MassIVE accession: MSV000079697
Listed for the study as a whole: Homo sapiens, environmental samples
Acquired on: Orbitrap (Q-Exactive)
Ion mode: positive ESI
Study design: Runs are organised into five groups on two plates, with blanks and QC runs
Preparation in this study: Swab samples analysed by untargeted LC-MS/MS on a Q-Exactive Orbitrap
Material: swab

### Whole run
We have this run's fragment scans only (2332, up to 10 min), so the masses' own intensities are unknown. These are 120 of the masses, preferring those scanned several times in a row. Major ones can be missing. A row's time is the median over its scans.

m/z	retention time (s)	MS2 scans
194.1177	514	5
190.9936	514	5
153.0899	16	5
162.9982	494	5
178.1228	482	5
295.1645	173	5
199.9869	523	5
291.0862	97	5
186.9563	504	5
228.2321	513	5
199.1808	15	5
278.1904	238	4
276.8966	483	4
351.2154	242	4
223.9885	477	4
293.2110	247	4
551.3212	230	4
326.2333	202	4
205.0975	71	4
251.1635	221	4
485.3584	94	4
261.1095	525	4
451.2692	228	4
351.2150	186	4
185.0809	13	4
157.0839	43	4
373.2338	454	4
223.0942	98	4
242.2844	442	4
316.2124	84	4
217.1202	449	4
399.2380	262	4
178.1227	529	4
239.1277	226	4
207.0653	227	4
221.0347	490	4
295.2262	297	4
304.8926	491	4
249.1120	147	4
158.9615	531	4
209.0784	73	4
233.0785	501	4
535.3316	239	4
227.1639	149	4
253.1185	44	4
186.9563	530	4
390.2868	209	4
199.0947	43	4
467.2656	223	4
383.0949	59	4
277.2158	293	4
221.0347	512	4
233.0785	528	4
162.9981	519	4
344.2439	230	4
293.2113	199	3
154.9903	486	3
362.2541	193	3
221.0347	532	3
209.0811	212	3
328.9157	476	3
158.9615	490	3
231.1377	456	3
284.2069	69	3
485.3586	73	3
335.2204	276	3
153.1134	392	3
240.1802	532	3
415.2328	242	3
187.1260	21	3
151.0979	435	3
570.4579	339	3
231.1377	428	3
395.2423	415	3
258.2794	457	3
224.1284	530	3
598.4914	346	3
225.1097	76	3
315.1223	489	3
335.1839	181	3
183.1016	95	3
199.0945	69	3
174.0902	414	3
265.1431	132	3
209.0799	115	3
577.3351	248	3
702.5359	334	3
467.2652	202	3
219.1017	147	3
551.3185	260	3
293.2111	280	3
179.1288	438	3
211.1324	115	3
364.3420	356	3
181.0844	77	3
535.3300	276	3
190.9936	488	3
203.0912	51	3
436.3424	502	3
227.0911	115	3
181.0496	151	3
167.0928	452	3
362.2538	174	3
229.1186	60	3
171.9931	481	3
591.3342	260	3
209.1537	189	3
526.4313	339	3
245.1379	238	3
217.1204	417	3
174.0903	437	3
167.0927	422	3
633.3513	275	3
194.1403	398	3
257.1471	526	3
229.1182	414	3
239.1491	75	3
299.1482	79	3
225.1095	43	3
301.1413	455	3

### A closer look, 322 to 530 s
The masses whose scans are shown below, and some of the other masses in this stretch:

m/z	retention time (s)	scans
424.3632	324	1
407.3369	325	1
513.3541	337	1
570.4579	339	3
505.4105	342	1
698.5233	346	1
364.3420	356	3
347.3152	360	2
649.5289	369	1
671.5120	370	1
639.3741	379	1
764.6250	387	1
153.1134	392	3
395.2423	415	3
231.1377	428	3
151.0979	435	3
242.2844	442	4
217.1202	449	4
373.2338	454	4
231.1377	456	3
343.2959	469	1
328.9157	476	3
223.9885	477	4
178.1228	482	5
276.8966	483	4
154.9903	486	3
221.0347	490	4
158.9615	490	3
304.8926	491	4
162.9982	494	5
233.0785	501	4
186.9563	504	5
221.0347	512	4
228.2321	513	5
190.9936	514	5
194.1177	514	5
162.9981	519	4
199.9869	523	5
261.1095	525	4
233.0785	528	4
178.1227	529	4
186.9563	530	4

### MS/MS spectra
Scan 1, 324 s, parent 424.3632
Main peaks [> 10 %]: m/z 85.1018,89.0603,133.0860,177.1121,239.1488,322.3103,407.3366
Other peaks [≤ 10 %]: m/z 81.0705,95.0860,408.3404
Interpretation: [M+NH4]+ of C22H46O6; probably Laureth-5, CCCCCCCCCCCCOCCOCCOCCOCCOCCO or a near isomer. (p = 0.72). Likely class: Organooxygen compounds.
Assigned peaks: 407.3366 C22H47O6+ loss of NH3; 322.3103 C21H40NO+; 239.1488 C10H23O6+ loss of C12H27N; 95.0860 C7H11+; 85.1018 C6H13+; 81.0705 C6H9+

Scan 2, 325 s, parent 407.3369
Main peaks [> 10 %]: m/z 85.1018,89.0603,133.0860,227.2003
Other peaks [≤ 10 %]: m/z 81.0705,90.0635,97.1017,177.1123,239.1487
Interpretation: Appears at about the same time as scan 1, and together they fit one molecule, C22H46O6, as [M+NH4]+ there and [M+H]+ here. Level 3: C22H46O6 | [M+H]+ | Laureth-5 or isomer | CCCCCCCCCCCCOCCOCCOCCOCCOCCO The spectrum does not place double bonds or branches. Compound class: Organic oxygen compounds / Organooxygen compounds.
Assigned peaks: 239.1487 C10H23O6+ loss of C12H24; 97.1017 C7H13+; 85.1018 C6H13+

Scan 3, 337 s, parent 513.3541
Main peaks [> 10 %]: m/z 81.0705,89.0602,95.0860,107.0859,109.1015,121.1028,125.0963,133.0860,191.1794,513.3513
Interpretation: Small ions: 109.1015 C8H13+, 107.0859 C8H11+, 95.0860 C7H11+, 89.0602 C4H9O2+, 81.0705 C6H9+. Often a marker: 89.0602 (polyethylene glycol unit); isomers are possible.

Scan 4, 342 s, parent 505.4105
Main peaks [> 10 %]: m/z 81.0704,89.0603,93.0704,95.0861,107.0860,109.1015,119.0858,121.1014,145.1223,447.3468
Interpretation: Tentative composition C28H57O7+. A better scan would help confirm this. (p = 0.82).
Assigned peaks: 145.1223 C8H17O2+; 121.1014 C9H13+; 119.0858 C9H11+; 109.1015 C8H13+; 107.0860 C8H11+; 95.0861 C7H11+; 93.0704 C7H9+; 81.0704 C6H9+

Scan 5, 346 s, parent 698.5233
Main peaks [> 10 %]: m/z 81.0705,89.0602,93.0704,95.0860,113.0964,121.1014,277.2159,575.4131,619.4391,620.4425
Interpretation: Tentative composition C39H72NO9+. (p = 0.63).
Assigned peaks: 277.2159 C18H29O2+; 121.1014 C9H13+; 113.0964 C7H13O+; 95.0860 C7H11+; 93.0704 C7H9+; 81.0705 C6H9+

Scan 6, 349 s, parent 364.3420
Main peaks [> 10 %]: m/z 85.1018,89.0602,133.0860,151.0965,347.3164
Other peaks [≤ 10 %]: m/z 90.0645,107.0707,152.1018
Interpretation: [M+NH4]+ of C20H42O4; a weak lead is 2-[2-(2-tetradecoxyethoxy)ethoxy]ethanol, CCCCCCCCCCCCCCOCCOCCOCCO or something close to it. (p = 0.61).
Assigned peaks: 347.3164 C20H43O4+ loss of NH3; 151.0965 C6H15O4+; 107.0707 C4H11O3+; 85.1018 C6H13+

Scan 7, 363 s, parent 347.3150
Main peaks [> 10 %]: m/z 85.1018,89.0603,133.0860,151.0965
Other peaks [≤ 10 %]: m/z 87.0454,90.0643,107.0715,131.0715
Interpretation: This mass peaks at the same time as that of scan 6, and together they fit one molecule, C20H42O4, as [M+NH4]+ there and [M+H]+ here. [M+H]+ of C20H42O4; probably 2-[2-(2-tetradecoxyethoxy)ethoxy]ethanol, CCCCCCCCCCCCCCOCCOCCOCCO or a near isomer. (p = 0.71).
Assigned peaks: 151.0965 C6H15O4+ loss of C14H28; 131.0715 C6H11O3+; 85.1018 C6H13+

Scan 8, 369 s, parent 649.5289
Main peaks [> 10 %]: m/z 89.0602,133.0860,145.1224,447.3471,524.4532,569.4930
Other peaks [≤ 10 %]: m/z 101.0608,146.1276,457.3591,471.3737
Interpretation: Small ions: 101.0608 C5H9O2+, 89.0602 C4H9O2+. Often a marker: 89.0602 (polyethylene glycol unit); isomers are possible.

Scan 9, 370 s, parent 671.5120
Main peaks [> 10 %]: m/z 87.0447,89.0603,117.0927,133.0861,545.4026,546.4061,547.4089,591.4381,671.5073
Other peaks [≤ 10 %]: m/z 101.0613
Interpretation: Small ions: 89.0603 C4H9O2+, 87.0447 C4H7O2+. Often a marker: 89.0603 (polyethylene glycol unit); isomers are possible.

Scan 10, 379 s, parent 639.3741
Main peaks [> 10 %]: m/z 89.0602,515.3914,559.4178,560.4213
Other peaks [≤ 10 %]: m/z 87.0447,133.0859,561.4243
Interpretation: Likely formula C29H60O11S ([M+Na]+, ion C29H60NaO11S+). (p = 0.87). Likely class: Organic sulfuric acids and derivatives.
Assigned peaks: 559.4178 C29H60NaO8+ loss of SO3; 515.3914 C27H56NaO7+ loss of C2H4O4S; 133.0859 C6H13O3+; 89.0602 C4H9O2+; 87.0447 C4H7O2+
Ranked candidates for C29H60O11S [M+Na]+: CCCCCCCCCCCCCCCOCCOCCOCCOCCOCCOCCOCCOS(=O)(=O)O (in silico) (0.20); other (0.80)

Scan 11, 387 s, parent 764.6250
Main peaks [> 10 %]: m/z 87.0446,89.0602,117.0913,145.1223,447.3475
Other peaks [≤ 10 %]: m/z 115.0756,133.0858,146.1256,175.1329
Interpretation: Small ions: 117.0913 C6H13O2+, 89.0602 C4H9O2+, 87.0446 C4H7O2+.

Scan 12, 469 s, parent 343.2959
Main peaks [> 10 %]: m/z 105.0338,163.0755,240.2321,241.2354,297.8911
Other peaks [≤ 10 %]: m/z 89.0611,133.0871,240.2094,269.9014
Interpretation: Ion formula C19H39N2O3+; adduct and structure open. (p = 0.98). Likely class: Carboxylic acids and derivatives. A better scan would help confirm this.
Assigned peaks: 240.2321 C15H30NO+ loss of C4H9NO2; 163.0755 C10H11O2+; 105.0338 C7H5O+

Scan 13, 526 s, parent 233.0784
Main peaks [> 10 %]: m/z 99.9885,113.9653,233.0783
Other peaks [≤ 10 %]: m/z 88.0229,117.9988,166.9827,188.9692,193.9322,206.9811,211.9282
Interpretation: Reads as inorganic or metal-containing ion. A better scan would help confirm this. (p = 0.78)

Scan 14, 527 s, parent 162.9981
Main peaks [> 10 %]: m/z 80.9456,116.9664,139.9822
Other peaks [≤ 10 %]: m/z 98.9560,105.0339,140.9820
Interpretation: Reads as inorganic or metal-containing ion. (p = 0.80)

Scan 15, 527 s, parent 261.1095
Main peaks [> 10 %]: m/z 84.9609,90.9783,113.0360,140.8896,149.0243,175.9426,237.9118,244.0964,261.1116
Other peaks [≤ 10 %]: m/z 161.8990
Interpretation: Reads as inorganic or metal-containing ion. A better scan would help confirm this. (p = 0.78)

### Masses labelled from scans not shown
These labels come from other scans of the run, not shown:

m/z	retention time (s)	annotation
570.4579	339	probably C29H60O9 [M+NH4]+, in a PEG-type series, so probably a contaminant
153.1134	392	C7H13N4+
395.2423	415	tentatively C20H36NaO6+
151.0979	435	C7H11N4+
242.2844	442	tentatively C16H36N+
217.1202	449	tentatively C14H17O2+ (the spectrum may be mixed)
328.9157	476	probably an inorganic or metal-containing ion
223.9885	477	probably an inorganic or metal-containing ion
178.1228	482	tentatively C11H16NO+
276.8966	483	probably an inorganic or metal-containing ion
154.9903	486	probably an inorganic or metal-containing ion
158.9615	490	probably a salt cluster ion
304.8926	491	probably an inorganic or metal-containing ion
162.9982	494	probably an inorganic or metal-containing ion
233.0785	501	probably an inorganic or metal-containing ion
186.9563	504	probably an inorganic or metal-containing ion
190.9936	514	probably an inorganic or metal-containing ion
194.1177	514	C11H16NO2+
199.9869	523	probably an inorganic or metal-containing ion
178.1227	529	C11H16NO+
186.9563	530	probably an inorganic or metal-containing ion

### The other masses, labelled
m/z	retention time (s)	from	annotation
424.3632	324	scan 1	likely Laureth-5 or an isomer, C22H46O6 [M+NH4]+, usually a lab contaminant
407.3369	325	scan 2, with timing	probably [M+H]+ of the molecule that gives 424.3632 (likely Laureth-5 or an isomer), usually a lab contaminant
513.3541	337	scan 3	unassigned
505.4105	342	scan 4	tentatively C28H57O7+
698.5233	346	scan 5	tentatively C39H72NO9+
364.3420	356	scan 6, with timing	probably [M+NH4]+ of the molecule that gives 347.3152 (likely 2-[2-(2-tetradecoxyethoxy)ethoxy]ethanol or an isomer), usually a lab contaminant
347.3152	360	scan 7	likely 2-[2-(2-tetradecoxyethoxy)ethoxy]ethanol or an isomer, C20H42O4 [M+H]+, usually a lab contaminant
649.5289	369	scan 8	unassigned
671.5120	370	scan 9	unassigned
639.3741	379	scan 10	probably C29H60O11S [M+Na]+
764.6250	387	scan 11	unassigned
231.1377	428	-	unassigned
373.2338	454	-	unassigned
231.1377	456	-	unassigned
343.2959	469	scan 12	probably C19H39N2O3+
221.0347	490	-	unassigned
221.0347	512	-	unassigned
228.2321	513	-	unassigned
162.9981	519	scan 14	probably an inorganic or metal-containing ion
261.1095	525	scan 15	probably an inorganic or metal-containing ion
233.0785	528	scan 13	probably an inorganic or metal-containing ion

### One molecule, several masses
- At 324 s, 2 masses probably come from one molecule, likely Laureth-5 or an isomer (C22H46O6), usually a lab contaminant: 424.3632 [M+NH4]+ and 407.3369 [M+H]+.
- At 360 s, 2 masses probably come from one molecule, likely 2-[2-(2-tetradecoxyethoxy)ethoxy]ethanol or an isomer (C20H42O4), usually a lab contaminant: 347.3152 [M+H]+ and 364.3420 [M+NH4]+.